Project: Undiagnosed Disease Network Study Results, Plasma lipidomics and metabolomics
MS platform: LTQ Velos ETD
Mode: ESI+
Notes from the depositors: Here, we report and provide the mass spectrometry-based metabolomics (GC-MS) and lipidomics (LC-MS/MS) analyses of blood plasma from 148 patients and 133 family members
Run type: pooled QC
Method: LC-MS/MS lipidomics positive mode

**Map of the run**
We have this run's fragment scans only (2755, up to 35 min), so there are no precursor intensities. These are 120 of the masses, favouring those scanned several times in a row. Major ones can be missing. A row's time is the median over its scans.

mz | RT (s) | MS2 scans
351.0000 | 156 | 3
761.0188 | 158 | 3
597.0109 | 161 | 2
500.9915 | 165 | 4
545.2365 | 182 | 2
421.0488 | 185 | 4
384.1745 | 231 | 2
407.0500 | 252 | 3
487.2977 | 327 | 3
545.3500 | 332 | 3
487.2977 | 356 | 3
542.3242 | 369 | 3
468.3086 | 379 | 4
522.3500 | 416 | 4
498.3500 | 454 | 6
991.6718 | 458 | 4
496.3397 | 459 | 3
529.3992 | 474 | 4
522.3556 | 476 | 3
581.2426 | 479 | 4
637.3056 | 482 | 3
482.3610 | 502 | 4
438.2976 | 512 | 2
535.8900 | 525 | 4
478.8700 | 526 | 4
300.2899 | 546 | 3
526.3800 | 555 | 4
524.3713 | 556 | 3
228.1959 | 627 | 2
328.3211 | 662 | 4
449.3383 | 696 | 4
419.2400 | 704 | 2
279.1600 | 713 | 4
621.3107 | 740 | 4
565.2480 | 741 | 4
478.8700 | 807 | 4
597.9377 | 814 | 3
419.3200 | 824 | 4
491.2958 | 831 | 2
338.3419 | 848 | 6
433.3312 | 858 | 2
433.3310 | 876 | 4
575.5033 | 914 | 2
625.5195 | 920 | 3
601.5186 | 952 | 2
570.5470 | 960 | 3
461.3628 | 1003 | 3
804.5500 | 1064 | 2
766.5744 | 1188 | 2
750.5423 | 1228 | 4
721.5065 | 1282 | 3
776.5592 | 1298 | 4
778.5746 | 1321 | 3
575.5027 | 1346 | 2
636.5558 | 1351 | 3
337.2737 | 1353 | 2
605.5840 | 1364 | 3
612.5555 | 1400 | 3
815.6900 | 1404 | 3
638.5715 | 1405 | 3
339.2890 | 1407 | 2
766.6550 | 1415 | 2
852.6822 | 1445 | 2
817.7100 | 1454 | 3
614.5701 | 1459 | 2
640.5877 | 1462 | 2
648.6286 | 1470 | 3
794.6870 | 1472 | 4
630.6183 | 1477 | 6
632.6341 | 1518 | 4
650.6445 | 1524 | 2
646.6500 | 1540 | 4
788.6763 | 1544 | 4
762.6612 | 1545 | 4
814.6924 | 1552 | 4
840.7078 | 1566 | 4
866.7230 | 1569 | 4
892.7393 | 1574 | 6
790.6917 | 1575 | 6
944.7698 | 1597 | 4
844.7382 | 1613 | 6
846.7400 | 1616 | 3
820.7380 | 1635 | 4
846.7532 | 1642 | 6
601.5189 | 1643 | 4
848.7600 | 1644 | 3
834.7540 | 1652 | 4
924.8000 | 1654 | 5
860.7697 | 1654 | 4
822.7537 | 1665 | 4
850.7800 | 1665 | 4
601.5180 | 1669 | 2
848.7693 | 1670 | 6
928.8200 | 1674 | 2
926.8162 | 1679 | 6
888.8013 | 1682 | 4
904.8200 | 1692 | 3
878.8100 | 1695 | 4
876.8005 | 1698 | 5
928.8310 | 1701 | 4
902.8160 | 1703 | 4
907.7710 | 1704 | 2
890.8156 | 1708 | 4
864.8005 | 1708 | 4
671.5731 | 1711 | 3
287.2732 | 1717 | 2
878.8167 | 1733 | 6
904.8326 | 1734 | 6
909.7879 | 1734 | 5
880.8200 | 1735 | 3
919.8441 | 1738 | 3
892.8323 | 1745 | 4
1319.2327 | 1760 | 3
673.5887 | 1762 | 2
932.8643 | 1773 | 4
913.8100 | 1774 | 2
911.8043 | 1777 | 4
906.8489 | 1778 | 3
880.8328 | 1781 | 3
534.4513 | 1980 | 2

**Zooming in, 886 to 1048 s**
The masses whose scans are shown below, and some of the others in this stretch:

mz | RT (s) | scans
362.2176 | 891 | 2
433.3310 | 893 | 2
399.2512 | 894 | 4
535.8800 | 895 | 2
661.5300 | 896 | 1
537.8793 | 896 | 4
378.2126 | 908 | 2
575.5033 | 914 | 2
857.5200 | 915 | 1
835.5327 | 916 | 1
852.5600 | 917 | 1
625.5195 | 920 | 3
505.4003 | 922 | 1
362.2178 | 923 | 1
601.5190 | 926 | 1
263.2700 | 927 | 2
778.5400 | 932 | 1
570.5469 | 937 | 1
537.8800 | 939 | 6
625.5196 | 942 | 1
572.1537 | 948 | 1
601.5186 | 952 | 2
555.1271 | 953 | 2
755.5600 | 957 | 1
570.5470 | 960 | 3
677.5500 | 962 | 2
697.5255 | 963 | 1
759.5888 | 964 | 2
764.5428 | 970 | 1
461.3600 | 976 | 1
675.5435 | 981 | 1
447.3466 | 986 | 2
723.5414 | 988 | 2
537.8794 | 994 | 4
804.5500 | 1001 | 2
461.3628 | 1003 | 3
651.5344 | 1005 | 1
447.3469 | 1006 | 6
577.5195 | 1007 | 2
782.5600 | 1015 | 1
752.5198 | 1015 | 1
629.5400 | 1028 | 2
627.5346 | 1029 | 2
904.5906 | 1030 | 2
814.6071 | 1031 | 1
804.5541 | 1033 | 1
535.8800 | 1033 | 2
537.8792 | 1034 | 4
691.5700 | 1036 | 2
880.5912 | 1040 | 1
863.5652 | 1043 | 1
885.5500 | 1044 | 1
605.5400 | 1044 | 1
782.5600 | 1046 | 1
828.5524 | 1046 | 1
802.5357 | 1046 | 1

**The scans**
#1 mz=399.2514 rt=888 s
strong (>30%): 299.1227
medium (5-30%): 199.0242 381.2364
Ion formula C18H40O7P+; adduct and structure open. A better scan would help confirm this.

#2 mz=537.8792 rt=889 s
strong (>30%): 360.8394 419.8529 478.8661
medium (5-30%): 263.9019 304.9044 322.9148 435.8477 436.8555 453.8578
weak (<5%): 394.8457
Likely inorganic or metal-containing ion. Confidence 0.80.

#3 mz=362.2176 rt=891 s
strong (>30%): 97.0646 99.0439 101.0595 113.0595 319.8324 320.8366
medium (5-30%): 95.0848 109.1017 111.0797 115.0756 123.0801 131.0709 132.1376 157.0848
Ion C17H32NO7+, likely [M+NH4]+ of C17H28O7; structure open. Confidence 0.77.
Annotated peaks: 95.0848 = C7H11+; 97.0646 = C6H9O+; 99.0439 = C5H7O2+; 101.0595 = C5H9O2+; 109.1017 = C8H13+; 111.0797 = C7H11O+; 113.0595 = C6H9O2+; 115.0756 = C6H11O2+; 123.0801 = C8H11O+; 131.0709 = C6H11O3+

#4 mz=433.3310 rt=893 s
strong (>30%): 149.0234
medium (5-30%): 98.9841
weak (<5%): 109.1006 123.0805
Ion C27H45O4+, likely [M+H]+ of C27H44O4; structure open. Confidence 0.74. Likely class: Benzene and substituted derivatives. A better scan would help confirm this.
Annotated peaks: 109.1006 = C8H13+; 123.0805 = C8H11O+; 149.0234 = C8H5O3+

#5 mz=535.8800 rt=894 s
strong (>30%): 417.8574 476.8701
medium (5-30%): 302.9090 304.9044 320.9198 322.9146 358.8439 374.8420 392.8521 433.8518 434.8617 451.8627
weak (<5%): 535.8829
Likely inorganic or metal-containing ion. Confidence 0.80.

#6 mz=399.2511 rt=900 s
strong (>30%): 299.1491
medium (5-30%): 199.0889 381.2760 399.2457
Ion formula C18H40O7P+; adduct and structure open. A better scan would help confirm this. Much of the strong signal is not assigned to this ion.

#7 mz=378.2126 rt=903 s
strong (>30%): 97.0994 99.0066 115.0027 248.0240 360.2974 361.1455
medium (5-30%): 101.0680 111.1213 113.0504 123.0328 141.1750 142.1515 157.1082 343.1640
By mass alone: 157.1082 C6H13N4O+, 115.0027 C4H3O4+. No confident formula. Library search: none.

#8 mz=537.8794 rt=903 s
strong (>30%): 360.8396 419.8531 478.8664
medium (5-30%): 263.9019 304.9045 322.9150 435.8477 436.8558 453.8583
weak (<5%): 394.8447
Likely inorganic or metal-containing ion. Confidence 0.80.

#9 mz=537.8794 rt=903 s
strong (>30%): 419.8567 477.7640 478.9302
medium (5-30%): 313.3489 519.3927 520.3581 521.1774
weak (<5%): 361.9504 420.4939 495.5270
Likely inorganic or metal-containing ion. Confidence 0.65.

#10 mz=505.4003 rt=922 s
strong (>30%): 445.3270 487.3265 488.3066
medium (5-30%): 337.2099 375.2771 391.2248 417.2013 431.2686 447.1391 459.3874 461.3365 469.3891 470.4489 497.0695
Best ion formula, uncertain: C30H53N2O4+. A better scan would help confirm this.

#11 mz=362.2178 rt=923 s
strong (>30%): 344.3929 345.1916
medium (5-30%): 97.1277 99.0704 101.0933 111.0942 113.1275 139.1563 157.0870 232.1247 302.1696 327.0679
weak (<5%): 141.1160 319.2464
Ion formula C17H32NO7+; adduct and structure open. A better scan would help confirm this.

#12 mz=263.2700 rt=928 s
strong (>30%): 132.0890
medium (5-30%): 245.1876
Best ion formula, uncertain: C14H35N2O2+. A better scan would help confirm this.

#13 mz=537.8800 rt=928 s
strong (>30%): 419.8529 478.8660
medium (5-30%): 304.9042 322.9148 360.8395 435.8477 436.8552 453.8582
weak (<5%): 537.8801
Likely inorganic or metal-containing ion. Confidence 0.80.

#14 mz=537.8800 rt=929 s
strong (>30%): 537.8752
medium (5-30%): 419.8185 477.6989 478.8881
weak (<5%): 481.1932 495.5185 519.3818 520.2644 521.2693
Likely inorganic or metal-containing ion. Confidence 0.80.

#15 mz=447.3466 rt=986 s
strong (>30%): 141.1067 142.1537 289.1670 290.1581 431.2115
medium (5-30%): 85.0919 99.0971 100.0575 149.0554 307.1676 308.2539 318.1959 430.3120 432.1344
Best ion formula, uncertain: C28H47O4+. A better scan would help confirm this. Much of the strong signal is not assigned to this ion.

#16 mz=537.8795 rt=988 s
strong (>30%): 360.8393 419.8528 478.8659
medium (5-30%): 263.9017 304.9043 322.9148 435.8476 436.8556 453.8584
Likely inorganic or metal-containing ion. Confidence 0.80.

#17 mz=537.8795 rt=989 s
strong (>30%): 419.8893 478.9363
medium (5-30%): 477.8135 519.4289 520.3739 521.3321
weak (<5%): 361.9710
Likely inorganic or metal-containing ion. A better scan would help confirm this. Confidence 0.78.

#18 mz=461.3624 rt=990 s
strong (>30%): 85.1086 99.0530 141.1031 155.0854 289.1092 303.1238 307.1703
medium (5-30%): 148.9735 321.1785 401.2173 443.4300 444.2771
Best ion formula, uncertain: C29H49O4+. A better scan would help confirm this. Much of the strong signal is not assigned to this ion.

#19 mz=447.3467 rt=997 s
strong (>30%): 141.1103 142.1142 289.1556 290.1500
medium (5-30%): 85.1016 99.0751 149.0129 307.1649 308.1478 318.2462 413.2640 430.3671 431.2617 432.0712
Best ion formula, uncertain: C28H47O4+. Much of the strong signal is not assigned to this ion.

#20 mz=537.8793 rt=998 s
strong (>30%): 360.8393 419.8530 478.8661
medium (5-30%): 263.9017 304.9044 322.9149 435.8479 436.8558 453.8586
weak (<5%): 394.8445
Likely inorganic or metal-containing ion. Confidence 0.80.

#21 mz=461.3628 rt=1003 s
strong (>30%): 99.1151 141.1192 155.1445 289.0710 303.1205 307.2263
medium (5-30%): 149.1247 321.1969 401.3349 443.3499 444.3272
Best ion formula, uncertain: C29H49O4+. A better scan would help confirm this. Much of the strong signal is not assigned to this ion.

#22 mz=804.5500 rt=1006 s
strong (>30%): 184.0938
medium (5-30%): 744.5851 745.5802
Best ion formula, uncertain: C46H79NO8P+. A better scan would help confirm this.

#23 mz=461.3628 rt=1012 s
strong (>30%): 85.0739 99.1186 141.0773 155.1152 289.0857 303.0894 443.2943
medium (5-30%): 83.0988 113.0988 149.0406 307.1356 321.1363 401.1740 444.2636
Best ion formula, uncertain: C29H49O4+. A better scan would help confirm this. Much of the strong signal is not assigned to this ion.

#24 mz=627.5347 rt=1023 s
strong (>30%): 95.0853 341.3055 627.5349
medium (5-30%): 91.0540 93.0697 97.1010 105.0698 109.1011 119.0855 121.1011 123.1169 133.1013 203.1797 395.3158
Best ion formula, uncertain: C41H71O4+.
Annotated peaks: 91.0540 = C7H7+; 93.0697 = C7H9+; 95.0853 = C7H11+; 97.1010 = C7H13+; 105.0698 = C8H9+; 109.1011 = C8H13+; 119.0855 = C9H11+; 121.1011 = C9H13+; 123.1169 = C9H15+; 133.1013 = C10H13+; 203.1797 = C15H23+; 341.3055 = C21H41O3+; 395.3158 = C24H43O4+; 627.5349 = C41H71O4+ precursor

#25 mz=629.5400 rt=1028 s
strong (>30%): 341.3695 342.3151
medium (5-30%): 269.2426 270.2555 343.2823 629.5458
Best ion formula, uncertain: C41H71O4+. The selected precursor is its M+2 isotope peak.

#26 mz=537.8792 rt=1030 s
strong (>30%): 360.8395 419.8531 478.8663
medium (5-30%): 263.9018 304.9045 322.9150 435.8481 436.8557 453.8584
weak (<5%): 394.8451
Likely inorganic or metal-containing ion. Confidence 0.80.

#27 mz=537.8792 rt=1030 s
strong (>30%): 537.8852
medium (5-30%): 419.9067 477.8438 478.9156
Likely inorganic or metal-containing ion. Confidence 0.65.

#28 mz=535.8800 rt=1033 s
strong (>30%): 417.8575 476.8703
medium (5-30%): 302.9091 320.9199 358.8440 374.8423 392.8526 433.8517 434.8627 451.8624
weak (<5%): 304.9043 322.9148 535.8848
Likely inorganic or metal-containing ion. Confidence 0.80.

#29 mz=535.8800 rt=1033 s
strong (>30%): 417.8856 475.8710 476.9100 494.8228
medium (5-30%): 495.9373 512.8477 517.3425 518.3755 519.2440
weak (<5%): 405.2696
Likely inorganic or metal-containing ion. Confidence 0.65.

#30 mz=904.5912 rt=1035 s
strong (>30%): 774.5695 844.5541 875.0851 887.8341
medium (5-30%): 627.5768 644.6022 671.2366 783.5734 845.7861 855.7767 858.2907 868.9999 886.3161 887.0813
Best ion formula, uncertain: C47H87NO13P+.

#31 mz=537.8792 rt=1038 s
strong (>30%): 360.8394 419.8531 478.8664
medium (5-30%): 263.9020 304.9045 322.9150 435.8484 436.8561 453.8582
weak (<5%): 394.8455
Likely inorganic or metal-containing ion. Confidence 0.80.

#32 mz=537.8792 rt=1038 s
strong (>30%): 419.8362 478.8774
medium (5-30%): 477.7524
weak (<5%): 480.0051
Likely inorganic or metal-containing ion. A better scan would help confirm this. Confidence 0.78.

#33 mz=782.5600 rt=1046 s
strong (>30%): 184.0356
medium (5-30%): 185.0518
Best ion formula, uncertain: C44H79NO8P+. The selected precursor is its M+2 isotope peak.

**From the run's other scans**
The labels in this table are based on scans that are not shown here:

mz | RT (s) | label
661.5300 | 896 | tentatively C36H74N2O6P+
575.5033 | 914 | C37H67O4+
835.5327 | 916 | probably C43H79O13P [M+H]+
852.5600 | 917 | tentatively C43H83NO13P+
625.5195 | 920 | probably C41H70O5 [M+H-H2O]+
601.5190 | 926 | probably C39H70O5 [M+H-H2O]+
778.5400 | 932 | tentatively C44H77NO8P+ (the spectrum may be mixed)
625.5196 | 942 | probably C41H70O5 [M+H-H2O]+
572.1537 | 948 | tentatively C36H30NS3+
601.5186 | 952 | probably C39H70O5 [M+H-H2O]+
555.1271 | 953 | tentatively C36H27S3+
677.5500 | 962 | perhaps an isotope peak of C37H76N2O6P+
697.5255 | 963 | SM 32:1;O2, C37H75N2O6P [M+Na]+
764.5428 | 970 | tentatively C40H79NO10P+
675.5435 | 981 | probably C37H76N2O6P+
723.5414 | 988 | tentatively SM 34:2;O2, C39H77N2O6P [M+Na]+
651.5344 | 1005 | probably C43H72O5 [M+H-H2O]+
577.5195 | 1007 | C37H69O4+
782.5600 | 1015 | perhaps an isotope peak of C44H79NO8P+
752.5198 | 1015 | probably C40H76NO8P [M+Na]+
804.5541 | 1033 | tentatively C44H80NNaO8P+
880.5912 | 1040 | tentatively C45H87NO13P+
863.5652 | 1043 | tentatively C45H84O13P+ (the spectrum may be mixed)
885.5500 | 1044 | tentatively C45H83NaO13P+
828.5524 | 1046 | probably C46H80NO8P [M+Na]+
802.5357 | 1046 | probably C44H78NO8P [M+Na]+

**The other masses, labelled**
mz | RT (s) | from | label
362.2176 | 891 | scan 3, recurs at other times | probably C17H28O7 [M+NH4]+ (perhaps background, or a peak's tail)
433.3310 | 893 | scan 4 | probably C27H44O4 [M+H]+
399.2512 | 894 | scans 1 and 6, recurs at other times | probably C18H40O7P+ (perhaps background, or a peak's tail)
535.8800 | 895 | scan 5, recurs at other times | probably an inorganic or metal-containing ion (perhaps background, or a peak's tail)
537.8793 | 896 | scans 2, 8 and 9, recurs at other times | probably an inorganic or metal-containing ion (perhaps background, or a peak's tail)
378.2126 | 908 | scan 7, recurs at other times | unassigned (perhaps background, or a peak's tail)
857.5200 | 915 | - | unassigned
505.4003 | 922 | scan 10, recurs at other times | tentatively C30H53N2O4+ (perhaps background, or a peak's tail)
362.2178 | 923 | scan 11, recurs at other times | probably C17H32NO7+ (perhaps background, or a peak's tail)
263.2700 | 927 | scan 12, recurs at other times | tentatively C14H35N2O2+ (perhaps background, or a peak's tail)
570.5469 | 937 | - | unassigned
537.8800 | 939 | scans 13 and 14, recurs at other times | probably an inorganic or metal-containing ion (perhaps background, or a peak's tail)
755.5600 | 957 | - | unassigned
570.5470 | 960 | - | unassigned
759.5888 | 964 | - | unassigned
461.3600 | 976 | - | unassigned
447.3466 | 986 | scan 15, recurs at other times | tentatively C28H47O4+ (the spectrum may be mixed) (perhaps background, or a peak's tail)
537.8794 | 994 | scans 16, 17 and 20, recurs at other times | probably an inorganic or metal-containing ion (perhaps background, or a peak's tail)
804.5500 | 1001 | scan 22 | tentatively C46H79NO8P+
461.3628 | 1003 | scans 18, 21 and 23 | tentatively C29H49O4+ (the spectrum may be mixed)
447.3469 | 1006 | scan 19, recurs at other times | tentatively C28H47O4+ (the spectrum may be mixed) (perhaps background, or a peak's tail)
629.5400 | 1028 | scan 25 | perhaps an isotope peak of C41H71O4+
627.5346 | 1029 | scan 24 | tentatively C41H71O4+
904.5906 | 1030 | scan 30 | tentatively C47H87NO13P+
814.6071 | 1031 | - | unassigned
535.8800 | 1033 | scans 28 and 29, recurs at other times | probably an inorganic or metal-containing ion (perhaps background, or a peak's tail)
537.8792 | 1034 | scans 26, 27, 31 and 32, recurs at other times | probably an inorganic or metal-containing ion (perhaps background, or a peak's tail)
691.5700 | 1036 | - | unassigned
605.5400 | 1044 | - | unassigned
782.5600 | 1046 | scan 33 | perhaps an isotope peak of C44H79NO8P+